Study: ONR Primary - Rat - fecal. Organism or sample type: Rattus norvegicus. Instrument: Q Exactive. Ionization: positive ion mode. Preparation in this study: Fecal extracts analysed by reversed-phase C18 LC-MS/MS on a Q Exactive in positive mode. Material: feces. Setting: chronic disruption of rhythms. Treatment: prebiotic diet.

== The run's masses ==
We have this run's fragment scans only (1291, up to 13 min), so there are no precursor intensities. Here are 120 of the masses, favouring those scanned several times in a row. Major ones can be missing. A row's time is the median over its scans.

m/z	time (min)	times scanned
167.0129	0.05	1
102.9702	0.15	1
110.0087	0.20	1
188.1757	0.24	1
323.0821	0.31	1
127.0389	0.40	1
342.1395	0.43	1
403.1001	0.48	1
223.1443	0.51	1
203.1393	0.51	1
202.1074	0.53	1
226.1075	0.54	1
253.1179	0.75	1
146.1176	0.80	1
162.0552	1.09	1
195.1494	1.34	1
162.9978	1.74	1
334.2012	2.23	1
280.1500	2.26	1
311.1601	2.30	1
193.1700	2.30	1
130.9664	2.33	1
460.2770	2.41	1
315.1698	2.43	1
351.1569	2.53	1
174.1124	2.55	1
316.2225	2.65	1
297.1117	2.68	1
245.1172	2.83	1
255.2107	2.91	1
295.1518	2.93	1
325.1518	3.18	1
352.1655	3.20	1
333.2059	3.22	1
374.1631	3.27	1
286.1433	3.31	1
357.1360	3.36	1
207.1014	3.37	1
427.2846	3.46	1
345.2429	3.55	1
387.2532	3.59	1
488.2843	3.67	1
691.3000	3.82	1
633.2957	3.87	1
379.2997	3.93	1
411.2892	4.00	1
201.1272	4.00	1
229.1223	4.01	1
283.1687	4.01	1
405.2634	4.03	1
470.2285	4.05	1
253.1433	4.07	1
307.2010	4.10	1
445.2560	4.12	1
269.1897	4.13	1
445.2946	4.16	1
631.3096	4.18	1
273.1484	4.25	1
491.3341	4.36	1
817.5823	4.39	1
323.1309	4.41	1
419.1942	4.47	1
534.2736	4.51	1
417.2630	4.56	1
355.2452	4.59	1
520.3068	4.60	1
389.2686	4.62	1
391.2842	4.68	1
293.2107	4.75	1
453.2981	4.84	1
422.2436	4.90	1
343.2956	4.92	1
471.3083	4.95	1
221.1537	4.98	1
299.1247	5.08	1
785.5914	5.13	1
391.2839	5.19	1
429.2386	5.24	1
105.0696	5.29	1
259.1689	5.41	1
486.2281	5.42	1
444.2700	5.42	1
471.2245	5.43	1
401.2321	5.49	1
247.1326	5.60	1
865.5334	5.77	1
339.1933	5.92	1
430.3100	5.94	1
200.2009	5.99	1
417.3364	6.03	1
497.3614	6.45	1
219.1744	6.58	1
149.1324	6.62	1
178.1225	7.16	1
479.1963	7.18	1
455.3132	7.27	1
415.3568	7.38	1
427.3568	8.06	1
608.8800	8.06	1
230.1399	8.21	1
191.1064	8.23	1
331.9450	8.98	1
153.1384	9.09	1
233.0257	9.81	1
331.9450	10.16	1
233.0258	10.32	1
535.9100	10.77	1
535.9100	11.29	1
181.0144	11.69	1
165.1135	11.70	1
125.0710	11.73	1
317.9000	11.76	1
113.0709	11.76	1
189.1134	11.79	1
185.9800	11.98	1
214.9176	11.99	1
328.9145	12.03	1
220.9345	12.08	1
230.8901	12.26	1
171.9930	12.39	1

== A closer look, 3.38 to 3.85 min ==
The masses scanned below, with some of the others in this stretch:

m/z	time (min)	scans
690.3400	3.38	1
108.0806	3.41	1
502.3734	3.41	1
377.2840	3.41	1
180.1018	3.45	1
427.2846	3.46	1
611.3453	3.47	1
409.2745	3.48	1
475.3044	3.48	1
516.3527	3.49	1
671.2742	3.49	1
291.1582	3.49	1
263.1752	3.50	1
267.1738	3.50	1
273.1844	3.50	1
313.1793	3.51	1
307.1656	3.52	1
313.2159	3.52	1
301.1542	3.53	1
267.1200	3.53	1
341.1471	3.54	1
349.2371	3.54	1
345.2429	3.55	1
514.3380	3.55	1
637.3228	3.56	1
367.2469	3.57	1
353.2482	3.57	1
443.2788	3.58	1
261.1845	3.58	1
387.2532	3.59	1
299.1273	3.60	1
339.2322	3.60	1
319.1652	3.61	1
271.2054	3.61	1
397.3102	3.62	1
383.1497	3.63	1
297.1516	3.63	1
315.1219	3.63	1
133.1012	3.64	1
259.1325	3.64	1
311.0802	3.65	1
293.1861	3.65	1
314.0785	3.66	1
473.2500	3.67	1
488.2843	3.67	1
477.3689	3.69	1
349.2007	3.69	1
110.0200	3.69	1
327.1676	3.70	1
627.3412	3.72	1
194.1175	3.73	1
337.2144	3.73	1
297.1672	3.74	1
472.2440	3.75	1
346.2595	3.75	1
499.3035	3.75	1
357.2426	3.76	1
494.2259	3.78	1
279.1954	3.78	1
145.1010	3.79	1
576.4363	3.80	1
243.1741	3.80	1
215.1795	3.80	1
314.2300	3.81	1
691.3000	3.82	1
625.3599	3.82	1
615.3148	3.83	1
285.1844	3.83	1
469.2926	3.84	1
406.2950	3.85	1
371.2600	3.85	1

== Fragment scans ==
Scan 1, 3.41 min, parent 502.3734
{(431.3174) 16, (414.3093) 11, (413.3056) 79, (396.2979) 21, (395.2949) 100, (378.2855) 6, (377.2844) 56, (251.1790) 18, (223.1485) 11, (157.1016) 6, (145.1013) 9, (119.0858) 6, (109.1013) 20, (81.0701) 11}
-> Ion C27H52NO7+, likely [M+NH4]+ of C27H48O7; structure open.

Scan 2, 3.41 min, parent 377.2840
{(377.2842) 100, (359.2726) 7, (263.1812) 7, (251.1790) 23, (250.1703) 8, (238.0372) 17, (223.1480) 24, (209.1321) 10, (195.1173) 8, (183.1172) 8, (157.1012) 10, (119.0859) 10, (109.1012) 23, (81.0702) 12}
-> The ion is C27H37O+. (p = 0.92). Likely class: Steroids and steroid derivatives.
Peaks: m/z 81.0702 C6H9+ | m/z 109.1012 C8H13+ | m/z 119.0859 C9H11+ | m/z 157.1012 C12H13+ | m/z 183.1172 C14H15+ loss of C13H22O | m/z 195.1173 C15H15+ loss of C12H22O | m/z 209.1321 C16H17+ loss of C11H20O | m/z 223.1480 C17H19+ loss of C10H18O | m/z 251.1790 C19H23+ loss of C8H14O | m/z 359.2726 C27H35+ loss of H2O | m/z 377.2842 C27H37O+ (precursor)

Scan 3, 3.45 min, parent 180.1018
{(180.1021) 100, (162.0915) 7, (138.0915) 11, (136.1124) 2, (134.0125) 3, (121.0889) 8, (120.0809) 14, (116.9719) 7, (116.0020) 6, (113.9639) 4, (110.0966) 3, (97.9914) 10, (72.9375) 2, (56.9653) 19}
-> The ion is C10H14NO2+.

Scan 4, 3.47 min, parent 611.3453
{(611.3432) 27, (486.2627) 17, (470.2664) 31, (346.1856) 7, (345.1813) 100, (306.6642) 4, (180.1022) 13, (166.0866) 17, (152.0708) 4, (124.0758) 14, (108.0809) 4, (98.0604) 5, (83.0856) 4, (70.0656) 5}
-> Ion C33H47N4O7+, likely [M+H]+ of C33H46N4O7; structure open. (p = 0.87).
Peaks: m/z 70.0656 C4H8N+ | m/z 83.0856 C6H11+ | m/z 98.0604 C5H8NO+ | m/z 108.0809 C7H10N+ | m/z 124.0758 C7H10NO+ | m/z 152.0708 C8H10NO2+ | m/z 166.0866 C9H12NO2+ | m/z 180.1022 C10H14NO2+ | m/z 345.1813 C19H25N2O4+ | m/z 470.2664 C26H36N3O5+ loss of C7H11NO2 | m/z 486.2627 C31H36NO4+ | m/z 611.3432 C33H47N4O7+ (precursor)
Possible structures for C33H46N4O7 [M+H]+ (probability): 9% CCC1C(C=C2NC(Cc3[nH]c(CC4NC(=O)C(C(C)O)=C4C)c(C)c3CCC(=O)O)=C(CCC(=O)O)C2C)NC(=O)C1C | 7% CCC1C(CC2=NC(Cc3[nH]c(CC4NC(=O)C(CCO)=C4C)c(C)c3CCC(=O)O)C(CCC(=O)O)=C2C)NC(=O)C1C (in silico) | 4% CCC1=C(C)C(Cc2[nH]c(Cc3[nH]c(CC4NC(=O)C(C)C4CCO)c(C)c3CCC(=O)O)c(CCC(=O)O)c2C)NC1=O (in silico) | 80% other

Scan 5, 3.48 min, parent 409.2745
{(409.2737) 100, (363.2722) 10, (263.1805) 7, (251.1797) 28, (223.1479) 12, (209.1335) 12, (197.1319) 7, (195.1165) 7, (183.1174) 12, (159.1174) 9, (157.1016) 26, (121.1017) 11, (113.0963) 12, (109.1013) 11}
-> Tentative composition C27H37O3+. (p = 0.75).
Peaks: m/z 109.1013 C8H13+ | m/z 113.0963 C7H13O+ | m/z 121.1017 C9H13+ | m/z 157.1016 C12H13+ | m/z 159.1174 C12H15+ | m/z 183.1174 C14H15+ | m/z 195.1165 C15H15+ | m/z 197.1319 C15H17+ | m/z 209.1335 C16H17+ | m/z 223.1479 C17H19+ loss of C10H18O3 | m/z 251.1797 C19H23+ loss of C8H14O3 | m/z 263.1805 C20H23+ loss of C7H14O3 | m/z 409.2737 C27H37O3+ (precursor)

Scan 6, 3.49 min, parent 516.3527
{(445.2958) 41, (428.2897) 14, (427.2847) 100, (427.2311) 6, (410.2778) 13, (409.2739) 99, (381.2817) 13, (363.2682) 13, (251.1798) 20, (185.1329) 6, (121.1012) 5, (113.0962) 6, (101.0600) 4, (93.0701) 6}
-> Ion C27H50NO8+, likely [M+NH4]+ of C27H46O8; structure open. (p = 0.87). Likely class: Steroids and steroid derivatives.
Peaks: m/z 93.0701 C7H9+ | m/z 101.0600 C5H9O2+ | m/z 113.0962 C7H13O+ | m/z 121.1012 C9H13+ | m/z 185.1329 C14H17+ | m/z 251.1798 C19H23+ | m/z 427.2847 C27H39O4+ | m/z 445.2958 C27H41O5+

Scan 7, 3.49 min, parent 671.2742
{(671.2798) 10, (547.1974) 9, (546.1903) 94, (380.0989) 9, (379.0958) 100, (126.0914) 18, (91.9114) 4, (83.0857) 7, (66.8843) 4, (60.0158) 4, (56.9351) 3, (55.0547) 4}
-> Low-mass fragments fit 126.0914 C7H12NO+, 83.0857 C6H11+. Candidate ion formulas, none certain: C41H39N2O7+ 0.08. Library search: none.

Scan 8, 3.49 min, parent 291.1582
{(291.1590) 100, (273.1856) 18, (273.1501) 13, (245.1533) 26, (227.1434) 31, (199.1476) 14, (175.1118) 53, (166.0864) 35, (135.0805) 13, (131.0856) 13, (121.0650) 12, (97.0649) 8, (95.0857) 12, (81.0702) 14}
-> Tentative composition C17H23O4+. (p = 0.72).
Peaks: m/z 81.0702 C6H9+ | m/z 95.0857 C7H11+ loss of C10H12O4 | m/z 97.0649 C6H9O+ loss of C11H14O3 | m/z 121.0650 C8H9O+ loss of C9H14O3 | m/z 131.0856 C10H11+ loss of C7H12O4 | m/z 135.0805 C9H11O+ loss of C8H12O3 | m/z 175.1118 C12H15O+ loss of C5H8O3 | m/z 199.1476 C15H19+ loss of C2H4O4 | m/z 227.1434 C16H19O+ loss of CH2O2 + H2O | m/z 245.1533 C16H21O2+ loss of CH2O2 | m/z 291.1590 C17H23O4+ (precursor)

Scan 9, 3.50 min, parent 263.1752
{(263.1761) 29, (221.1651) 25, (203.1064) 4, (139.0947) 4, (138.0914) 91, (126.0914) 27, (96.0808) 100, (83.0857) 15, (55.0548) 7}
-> Tentative composition C15H23N2O2+. (p = 0.58).
Peaks: m/z 55.0548 C4H7+ | m/z 83.0857 C6H11+ loss of C9H12N2O2 | m/z 96.0808 C6H10N+ loss of C9H13NO2 | m/z 126.0914 C7H12NO+ loss of C8H11NO | m/z 138.0914 C8H12NO+ loss of C7H11NO | m/z 221.1651 C13H21N2O+ loss of C2H2O | m/z 263.1761 C15H23N2O2+ (precursor)

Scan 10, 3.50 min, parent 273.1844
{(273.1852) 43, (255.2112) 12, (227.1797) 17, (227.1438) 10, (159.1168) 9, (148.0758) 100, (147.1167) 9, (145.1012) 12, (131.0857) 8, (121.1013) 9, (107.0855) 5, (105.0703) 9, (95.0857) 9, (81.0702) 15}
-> Tentative composition C18H25O2+. Much of the strong signal is not assigned to this ion.

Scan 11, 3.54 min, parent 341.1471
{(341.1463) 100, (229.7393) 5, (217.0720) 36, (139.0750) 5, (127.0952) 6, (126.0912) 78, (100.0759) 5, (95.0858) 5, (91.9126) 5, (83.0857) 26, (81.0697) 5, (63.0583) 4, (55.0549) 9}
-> Tentative composition C17H22N2NaO4+. This scan alone may not settle the call. (p = 0.79).
Peaks: m/z 55.0549 C4H7+ | m/z 81.0697 C6H9+ | m/z 83.0857 C6H11+ | m/z 95.0858 C7H11+ | m/z 100.0759 C5H10NO+ | m/z 126.0912 C7H12NO+ | m/z 139.0750 C8H11O2+ | m/z 217.0720 C10H12NNaO3+• | m/z 341.1463 C17H22N2NaO4+ (precursor)

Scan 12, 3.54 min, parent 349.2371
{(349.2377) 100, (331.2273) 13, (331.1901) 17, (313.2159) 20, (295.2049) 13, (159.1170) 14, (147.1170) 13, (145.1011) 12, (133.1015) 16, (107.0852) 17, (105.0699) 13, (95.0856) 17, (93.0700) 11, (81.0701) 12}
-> [M+H]+ of C21H32O4; a weak lead is Alfadolone, CC12CC(=O)C3C(CCC4CC(O)CCC43C)C1CCC2C(=O)CO or something close to it. (p = 0.64). Likely class: Steroids and steroid derivatives.
Peaks: m/z 81.0701 C6H9+ | m/z 93.0700 C7H9+ | m/z 95.0856 C7H11+ | m/z 105.0699 C8H9+ | m/z 107.0852 C8H11+ | m/z 133.1015 C10H13+ | m/z 145.1011 C11H13+ | m/z 147.1170 C11H15+ | m/z 159.1170 C12H15+ loss of C9H18O4 | m/z 295.2049 C21H27O+ loss of 3 H2O | m/z 313.2159 C21H29O2+ loss of 2 H2O | m/z 331.2273 C21H31O3+ loss of H2O | m/z 349.2377 C21H33O4+ (precursor)
Possible structures (probability): 46% Alfadolone, CC12CC(=O)C3C(CCC4CC(O)CCC43C)C1CCC2C(=O)CO as [M+H]+ | 7% CC(=O)C1CCC2C3CCC4CC(O)C(O)CC4(C)C3C(=O)CC12C as [M+H]+ | 6% CC(=O)C1(O)CCC2C3CCC4CC(O)CCC4(C)C3C(=O)CC21C as [M+H]+ | 6% CC12CCC(O)CC1CCC1C2C(O)CC2(C)C1CCC2(O)C(=O)CO as [M+H-H2O]+ | 35% other

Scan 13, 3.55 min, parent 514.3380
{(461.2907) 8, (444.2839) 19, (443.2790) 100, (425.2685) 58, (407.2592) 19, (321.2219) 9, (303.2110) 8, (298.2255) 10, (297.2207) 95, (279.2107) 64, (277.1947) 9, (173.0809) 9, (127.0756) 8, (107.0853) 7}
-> Ion C27H48NO8+, likely [M+NH4]+ of C27H44O8; structure open. (p = 0.75).
Peaks: m/z 107.0853 C8H11+ | m/z 127.0756 C7H11O2+ | m/z 173.0809 C8H13O4+ | m/z 277.1947 C21H25+ | m/z 279.2107 C21H27+ | m/z 425.2685 C27H37O4+ | m/z 443.2790 C27H39O5+ | m/z 461.2907 C27H41O6+ loss of 2 H2O + NH3

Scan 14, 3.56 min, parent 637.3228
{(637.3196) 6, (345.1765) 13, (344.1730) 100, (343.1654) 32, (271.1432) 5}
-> Ion C34H45N4O8+, likely [2M+H]+ of C17H22N2O4; structure open. This ion alone may not settle the call. (p = 0.84).
Peaks: m/z 343.1654 C19H23N2O4+ | m/z 344.1730 C19H24N2O4+• | m/z 637.3196 C34H45N4O8+ (precursor)

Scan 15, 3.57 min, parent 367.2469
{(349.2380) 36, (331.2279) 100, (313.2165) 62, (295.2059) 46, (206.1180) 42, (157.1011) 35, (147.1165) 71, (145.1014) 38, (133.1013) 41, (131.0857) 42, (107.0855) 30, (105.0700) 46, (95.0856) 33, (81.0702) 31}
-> Ion C21H35O5+, likely [M+H]+ of C21H34O5; structure open. (p = 0.95). Likely class: Steroids and steroid derivatives.
Peaks: m/z 81.0702 C6H9+ | m/z 95.0856 C7H11+ | m/z 105.0700 C8H9+ | m/z 107.0855 C8H11+ | m/z 131.0857 C10H11+ | m/z 133.1013 C10H13+ | m/z 145.1014 C11H13+ | m/z 147.1165 C11H15+ | m/z 157.1011 C12H13+ | m/z 295.2059 C21H27O+ | m/z 313.2165 C21H29O2+ loss of 3 H2O | m/z 331.2279 C21H31O3+ loss of 2 H2O | m/z 349.2380 C21H33O4+ loss of H2O
Possible structures for C21H34O5 [M+H]+ (probability): 19% Cortolone, CC12CCC(O)CC1CCC1C2C(=O)CC2(C)C1CCC2(O)C(O)CO | 3% CC12CC(=O)C3C(CCC4C(O)C(O)CCC43C)C1CCC2C(O)CO (in silico) | 78% other

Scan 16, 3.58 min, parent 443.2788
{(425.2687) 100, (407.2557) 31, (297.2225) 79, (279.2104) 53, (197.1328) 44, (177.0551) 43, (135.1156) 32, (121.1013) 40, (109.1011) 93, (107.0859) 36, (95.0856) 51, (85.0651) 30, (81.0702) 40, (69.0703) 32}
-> Ion C27H39O5+, likely [M+H]+ of C27H38O5; structure open. (p = 0.70).
Peaks: m/z 69.0703 C5H9+ | m/z 81.0702 C6H9+ | m/z 85.0651 C5H9O+ | m/z 95.0856 C7H11+ | m/z 107.0859 C8H11+ | m/z 109.1011 C8H13+ | m/z 121.1013 C9H13+ | m/z 177.0551 C10H9O3+ | m/z 197.1328 C15H17+ | m/z 279.2104 C21H27+ loss of C6H12O5 | m/z 297.2225 C21H29O+ loss of C6H10O4 | m/z 425.2687 C27H37O4+ loss of H2O
Possible structures for C27H38O5 [M+H]+ (probability): 21% CC1COC2(OC3CC4C5CCC6CC7OC7CC6(C)C5CC(=O)C4(C)C3C2C)C(=O)C1 | 10% CC1COC2(OC3CC4C5CC=C6CC(O)CCC6(C)C5CC(=O)C4(C)C3C2C)C(=O)C1 (in silico) | 3% C=C1CCC2(OC1)OC1CC3C4CCC5CC(O)C(O)CC5(C)C4=CC(=O)C3(C)C1C2C | 66% other

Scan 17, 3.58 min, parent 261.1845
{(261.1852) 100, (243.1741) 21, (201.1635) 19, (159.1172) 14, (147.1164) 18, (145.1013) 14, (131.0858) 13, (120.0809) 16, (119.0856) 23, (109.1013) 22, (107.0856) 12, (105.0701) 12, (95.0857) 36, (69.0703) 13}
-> Mass differences fit H2O to 243.1741, C2H4O2 to 201.1635. Low-mass fragments fit 159.1172 C12H15+, 147.1164 C11H15+, 145.1013 C11H13+, 131.0858 C10H11+, 119.0856 C9H11+, 109.1013 C8H13+, 107.0856 C8H11+, 105.0701 C8H9+, 95.0857 C7H11+, 69.0703 C5H9+. No confident formula. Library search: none.

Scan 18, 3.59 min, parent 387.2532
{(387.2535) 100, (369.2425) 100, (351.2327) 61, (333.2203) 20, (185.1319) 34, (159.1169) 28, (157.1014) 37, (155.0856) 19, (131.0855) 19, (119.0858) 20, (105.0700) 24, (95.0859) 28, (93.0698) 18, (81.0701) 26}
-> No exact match. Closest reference: Gitoxigenin, CC12CCC(O)CC1CCC1C2CCC2(C)C(C3=CC(=O)OC3)C(O)CC12O ([M+H-H2O]+ 373.2373), shifted by +14.0157 (+CH2). 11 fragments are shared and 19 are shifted. Ion formula C24H35O4+. The formula is firmer than the structure.
Peaks: m/z 81.0701 C6H9+ | m/z 93.0698 C7H9+ | m/z 95.0859 C7H11+ | m/z 105.0700 C8H9+ | m/z 119.0858 C9H11+ | m/z 131.0855 C10H11+ | m/z 155.0856 C12H11+ | m/z 157.1014 C12H13+ | m/z 159.1169 C12H15+ | m/z 185.1319 C14H17+ | m/z 333.2203 C24H29O+ loss of 3 H2O | m/z 351.2327 C24H31O2+ loss of 2 H2O | m/z 369.2425 C24H33O3+ loss of H2O | m/z 387.2535 C24H35O4+ (precursor)

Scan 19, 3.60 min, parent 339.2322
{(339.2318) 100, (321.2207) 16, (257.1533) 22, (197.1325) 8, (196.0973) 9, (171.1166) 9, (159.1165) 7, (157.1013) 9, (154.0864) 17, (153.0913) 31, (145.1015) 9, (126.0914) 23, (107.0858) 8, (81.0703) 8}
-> Tentative composition C23H31O2+. This scan alone may not settle the call. (p = 0.73).
Peaks: m/z 81.0703 C6H9+ | m/z 107.0858 C8H11+ | m/z 145.1015 C11H13+ loss of C12H18O2 | m/z 153.0913 C9H13O2+ loss of C14H18 | m/z 157.1013 C12H13+ loss of C11H18O2 | m/z 159.1165 C12H15+ loss of C11H16O2 | m/z 171.1166 C13H15+ loss of C10H16O2 | m/z 197.1325 C15H17+ loss of C8H14O2 | m/z 257.1533 C17H21O2+ loss of C6H10 | m/z 321.2207 C23H29O+ loss of H2O | m/z 339.2318 C23H31O2+ (precursor)

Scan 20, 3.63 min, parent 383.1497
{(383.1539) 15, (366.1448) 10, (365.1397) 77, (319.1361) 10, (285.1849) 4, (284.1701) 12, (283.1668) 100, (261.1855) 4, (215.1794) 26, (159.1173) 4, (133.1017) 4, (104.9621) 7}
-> Tentative composition C17H28NaO6S+. (p = 0.64).
Peaks: m/z 104.9621 H2NaO3S+ | m/z 215.1794 C16H23+ | m/z 365.1397 C17H26NaO5S+ loss of H2O | m/z 383.1539 C17H28NaO6S+ (precursor)

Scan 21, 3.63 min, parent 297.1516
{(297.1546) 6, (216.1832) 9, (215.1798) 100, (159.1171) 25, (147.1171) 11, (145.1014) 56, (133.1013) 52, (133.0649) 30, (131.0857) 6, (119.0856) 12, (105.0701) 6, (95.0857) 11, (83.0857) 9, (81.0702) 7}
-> Candidate ion formulas, none certain: C16H25O3S+ 0.63. Under C16H25O3S+: assigned product ions: 215.1798 C16H23+, 159.1171 C12H15+, 147.1171 C11H15+, 145.1014 C11H13+, 133.1013 C10H13+, 133.0649 C9H9O+, 131.0857 C10H11+, 119.0856 C9H11+, 105.0701 C8H9+, 95.0857 C7H11+, 83.0857 C6H11+, 81.0702 C6H9+. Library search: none.

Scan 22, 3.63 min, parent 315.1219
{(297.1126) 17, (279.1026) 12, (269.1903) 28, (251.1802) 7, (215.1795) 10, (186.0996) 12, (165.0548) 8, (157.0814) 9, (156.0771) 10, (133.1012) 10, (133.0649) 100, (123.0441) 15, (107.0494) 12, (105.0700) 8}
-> Ion C18H19O5+, likely [M+H]+ of C18H18O5; structure open. (p = 0.83).
Peaks: m/z 105.0700 C8H9+ | m/z 107.0494 C7H7O+ | m/z 123.0441 C7H7O2+ loss of C11H12O3 | m/z 133.0649 C9H9O+ loss of C9H10O4 | m/z 133.1012 C10H13+ loss of C8H6O5 | m/z 165.0548 C9H9O3+ loss of C9H10O2 | m/z 279.1026 C18H15O3+ loss of 2 H2O | m/z 297.1126 C18H17O4+ loss of H2O
Possible structures for C18H18O5 [M+H]+ (probability): 18% 5-Hydroxyenterolactone, O=C1OCC(Cc2cccc(O)c2)C1Cc1cc(O)cc(O)c1 | 6% 6-Hydroxyenterolactone, O=C1OCC(Cc2cccc(O)c2)C1Cc1cc(O)ccc1O | 6% 4'-Hydroxyenterolactone, O=C1OCC(Cc2ccc(O)c(O)c2)C1Cc1cccc(O)c1 | 4% 2-Hydroxyenterolactone, O=C1OCC(Cc2cccc(O)c2)C1Cc1cccc(O)c1O | 3% 4-Hydroxyenterolactone, O=C1OCC(Cc2cccc(O)c2)C1Cc1ccc(O)c(O)c1 | 63% other

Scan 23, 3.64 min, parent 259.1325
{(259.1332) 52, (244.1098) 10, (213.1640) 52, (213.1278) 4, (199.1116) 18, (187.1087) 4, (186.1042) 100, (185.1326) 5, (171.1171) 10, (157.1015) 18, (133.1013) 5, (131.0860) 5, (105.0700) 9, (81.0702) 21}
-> Ion C16H19O3+, likely [M+H]+ of C16H18O3; structure open. (p = 0.71).
Peaks: m/z 81.0702 C6H9+ loss of C10H10O3 | m/z 105.0700 C8H9+ loss of C8H10O3 | m/z 131.0860 C10H11+ loss of C6H8O3 | m/z 133.1013 C10H13+ loss of C6H6O3 | m/z 157.1015 C12H13+ loss of C4H6O3 | m/z 171.1171 C13H15+ loss of C3H4O3 | m/z 185.1326 C14H17+ loss of C2H2O3 | m/z 186.1042 C13H14O+• | m/z 199.1116 C14H15O+ loss of C2H4O2 | m/z 213.1278 C15H17O+ loss of CH2O2 | m/z 244.1098 C15H16O3+• | m/z 259.1332 C16H19O3+ (precursor)
Possible structures for C16H18O3 [M+H]+ (probability): 21% Pelubiprofen, CC(C(=O)O)c1ccc(C=C2CCCCC2=O)cc1 | 79% other

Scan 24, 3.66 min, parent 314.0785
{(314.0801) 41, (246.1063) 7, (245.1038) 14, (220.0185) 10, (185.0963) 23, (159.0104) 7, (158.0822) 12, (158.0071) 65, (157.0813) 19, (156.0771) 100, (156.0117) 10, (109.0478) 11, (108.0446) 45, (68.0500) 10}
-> Low-mass fragments fit 156.0771 C6H10N3O2+, 108.0446 C6H6NO+, 68.0500 C4H6N+. No confident formula. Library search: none.

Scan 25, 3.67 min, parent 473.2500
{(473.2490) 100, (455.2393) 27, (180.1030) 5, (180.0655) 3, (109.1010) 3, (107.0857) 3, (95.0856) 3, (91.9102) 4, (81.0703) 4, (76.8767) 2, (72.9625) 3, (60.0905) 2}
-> Tentative composition C25H38NaO7+. (p = 0.66).
Peaks: m/z 81.0703 C6H9+ | m/z 95.0856 C7H11+ | m/z 107.0857 C8H11+ | m/z 109.1010 C8H13+ | m/z 455.2393 C25H36NaO6+ loss of H2O | m/z 473.2490 C25H38NaO7+ (precursor)

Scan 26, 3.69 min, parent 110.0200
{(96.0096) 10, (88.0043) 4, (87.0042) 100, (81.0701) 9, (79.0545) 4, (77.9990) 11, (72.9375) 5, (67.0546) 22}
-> No confident formula. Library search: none.

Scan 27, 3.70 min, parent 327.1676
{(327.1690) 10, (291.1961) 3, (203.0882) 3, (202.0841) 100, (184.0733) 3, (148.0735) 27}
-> Tentative composition C17H24N2NaO3+. (p = 0.69).
Peaks: m/z 148.0735 C7H11NNaO+ loss of C10H13NO2 | m/z 202.0841 C10H13NNaO2+ loss of C7H11NO | m/z 327.1690 C17H24N2NaO3+ (precursor)

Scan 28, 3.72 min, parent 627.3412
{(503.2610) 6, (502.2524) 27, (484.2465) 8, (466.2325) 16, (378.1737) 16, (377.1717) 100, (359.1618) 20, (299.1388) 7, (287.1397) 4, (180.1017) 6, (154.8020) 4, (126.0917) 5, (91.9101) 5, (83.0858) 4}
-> Tentative composition C33H47N4O8+. (p = 0.63).
Peaks: m/z 83.0858 C6H11+ | m/z 126.0917 C7H12NO+ | m/z 180.1017 C10H14NO2+ | m/z 287.1397 C16H19N2O3+ | m/z 299.1388 C17H19N2O3+ | m/z 359.1618 C19H23N2O5+ | m/z 377.1717 C19H25N2O6+ | m/z 466.2325 C26H32N3O5+ loss of C7H15NO3

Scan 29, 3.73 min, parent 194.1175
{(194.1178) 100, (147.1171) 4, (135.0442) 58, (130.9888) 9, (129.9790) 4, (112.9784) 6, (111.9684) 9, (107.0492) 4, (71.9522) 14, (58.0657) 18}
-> Ion C11H16NO2+, likely [M]+ of C11H16NO2; structure open. (p = 0.80).
Peaks: m/z 58.0657 C3H8N+ loss of C8H8O2 | m/z 107.0492 C7H7O+ loss of C4H9NO | m/z 135.0442 C8H7O2+ loss of C3H9N | m/z 194.1178 C11H16NO2+ (precursor)
Possible structures for C11H16NO2 [M]+ (probability): 48% (4-carboxyphenyl)methyl-trimethylazanium, C[N+](C)(C)Cc1ccc(C(=O)O)cc1 | 3% (3-carboxyphenyl)methyl-trimethylazanium, C[N+](C)(C)Cc1cccc(C(=O)O)c1 | 49% other

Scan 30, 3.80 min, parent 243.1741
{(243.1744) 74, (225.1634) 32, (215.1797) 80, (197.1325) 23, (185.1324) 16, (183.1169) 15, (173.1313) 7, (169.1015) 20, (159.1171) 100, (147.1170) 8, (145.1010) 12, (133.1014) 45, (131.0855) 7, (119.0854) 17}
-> The ion is C17H23O+. (p = 1.00).
Peaks: m/z 119.0854 C9H11+ loss of C8H12O | m/z 131.0855 C10H11+ loss of C7H12O | m/z 133.1014 C10H13+ loss of C7H10O | m/z 145.1010 C11H13+ loss of C6H10O | m/z 147.1170 C11H15+ loss of C6H8O | m/z 159.1171 C12H15+ loss of C5H8O | m/z 169.1015 C13H13+ loss of C4H10O | m/z 183.1169 C14H15+ loss of C3H8O | m/z 185.1324 C14H17+ loss of C3H6O | m/z 197.1325 C15H17+ loss of C2H6O | m/z 215.1797 C16H23+ loss of CO | m/z 225.1634 C17H21+ loss of H2O | m/z 243.1744 C17H23O+ (precursor)

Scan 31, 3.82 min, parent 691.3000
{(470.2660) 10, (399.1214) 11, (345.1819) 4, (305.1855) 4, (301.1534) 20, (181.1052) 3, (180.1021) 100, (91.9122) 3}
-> Candidate ion formulas, none certain: C37H47N4O5S2+ 0.09. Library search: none.

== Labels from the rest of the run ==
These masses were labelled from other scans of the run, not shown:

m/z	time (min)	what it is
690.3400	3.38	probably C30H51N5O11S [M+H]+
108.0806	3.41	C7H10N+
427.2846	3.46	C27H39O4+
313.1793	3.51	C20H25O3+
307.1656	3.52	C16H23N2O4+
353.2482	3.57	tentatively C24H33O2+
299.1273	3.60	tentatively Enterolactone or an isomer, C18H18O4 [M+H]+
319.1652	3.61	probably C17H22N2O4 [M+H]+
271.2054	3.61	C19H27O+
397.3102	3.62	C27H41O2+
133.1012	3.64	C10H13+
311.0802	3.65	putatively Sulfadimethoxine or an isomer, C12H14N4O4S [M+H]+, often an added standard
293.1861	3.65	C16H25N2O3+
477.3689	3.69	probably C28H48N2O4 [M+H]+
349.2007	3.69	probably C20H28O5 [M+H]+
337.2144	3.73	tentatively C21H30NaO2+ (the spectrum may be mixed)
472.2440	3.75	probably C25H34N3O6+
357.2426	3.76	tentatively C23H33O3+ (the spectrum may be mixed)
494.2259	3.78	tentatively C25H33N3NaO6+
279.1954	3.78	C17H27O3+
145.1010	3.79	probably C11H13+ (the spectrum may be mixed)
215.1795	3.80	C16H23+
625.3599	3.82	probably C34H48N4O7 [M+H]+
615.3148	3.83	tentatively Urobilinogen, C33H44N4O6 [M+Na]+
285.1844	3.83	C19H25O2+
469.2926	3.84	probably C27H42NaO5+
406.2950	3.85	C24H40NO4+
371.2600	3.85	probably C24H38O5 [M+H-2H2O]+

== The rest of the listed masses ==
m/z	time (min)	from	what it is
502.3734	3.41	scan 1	probably C27H48O7 [M+NH4]+
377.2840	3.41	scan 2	C27H37O+
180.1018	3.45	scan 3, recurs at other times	probably C10H14NO2+ (perhaps background, or a peak's tail)
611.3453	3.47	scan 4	probably C33H46N4O7 [M+H]+
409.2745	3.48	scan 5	tentatively C27H37O3+
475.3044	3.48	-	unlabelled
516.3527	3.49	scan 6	probably C27H46O8 [M+NH4]+
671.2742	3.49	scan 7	unlabelled
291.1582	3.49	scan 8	tentatively C17H23O4+
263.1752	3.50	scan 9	tentatively C15H23N2O2+
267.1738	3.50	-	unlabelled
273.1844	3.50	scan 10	tentatively C18H25O2+ (the spectrum may be mixed)
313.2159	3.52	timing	probably [M+H-2H2O]+ of the molecule that gives 349.2371 (tentatively Alfadolone or an isomer)
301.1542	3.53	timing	probably [M+H-H2O]+ of the molecule that gives 319.1652 (C17H22N2O4)
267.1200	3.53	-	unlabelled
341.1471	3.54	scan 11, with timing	probably [M+Na]+ of the molecule that gives 319.1652 (C17H22N2O4)
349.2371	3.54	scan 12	tentatively Alfadolone or an isomer, C21H32O4 [M+H]+
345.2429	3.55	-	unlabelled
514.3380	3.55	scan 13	probably C27H44O8 [M+NH4]+
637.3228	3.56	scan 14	probably C17H22N2O4 [2M+H]+
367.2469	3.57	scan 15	probably C21H34O5 [M+H]+
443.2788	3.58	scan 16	probably C27H38O5 [M+H]+
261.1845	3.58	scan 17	unlabelled
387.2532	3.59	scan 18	C24H35O4+
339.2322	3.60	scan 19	tentatively C23H31O2+
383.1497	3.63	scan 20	tentatively C17H28NaO6S+
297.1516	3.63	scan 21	unlabelled
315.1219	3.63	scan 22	probably C18H18O5 [M+H]+
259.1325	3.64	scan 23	probably C16H18O3 [M+H]+
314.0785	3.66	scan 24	unlabelled
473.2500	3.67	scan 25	tentatively C25H38NaO7+
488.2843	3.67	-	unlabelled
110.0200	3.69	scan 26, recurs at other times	unlabelled (perhaps background, or a peak's tail)
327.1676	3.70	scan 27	tentatively C17H24N2NaO3+
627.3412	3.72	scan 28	tentatively C33H47N4O8+
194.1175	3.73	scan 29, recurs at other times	probably C11H16NO2 [M]+ (perhaps background, or a peak's tail)
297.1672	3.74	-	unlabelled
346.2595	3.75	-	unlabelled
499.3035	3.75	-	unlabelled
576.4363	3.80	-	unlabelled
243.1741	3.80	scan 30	C17H23O+
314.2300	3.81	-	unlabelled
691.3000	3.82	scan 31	unlabelled

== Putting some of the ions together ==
- At 3.54 min, 2 masses probably come from one molecule, tentatively Alfadolone or an isomer (C21H32O4): 349.2371 [M+H]+ and 313.2159 [M+H-2H2O]+.
- At 3.61 min, 3 masses probably come from one molecule, C17H22N2O4: 319.1652 [M+H]+, 341.1471 [M+Na]+ and 301.1542 [M+H-H2O]+.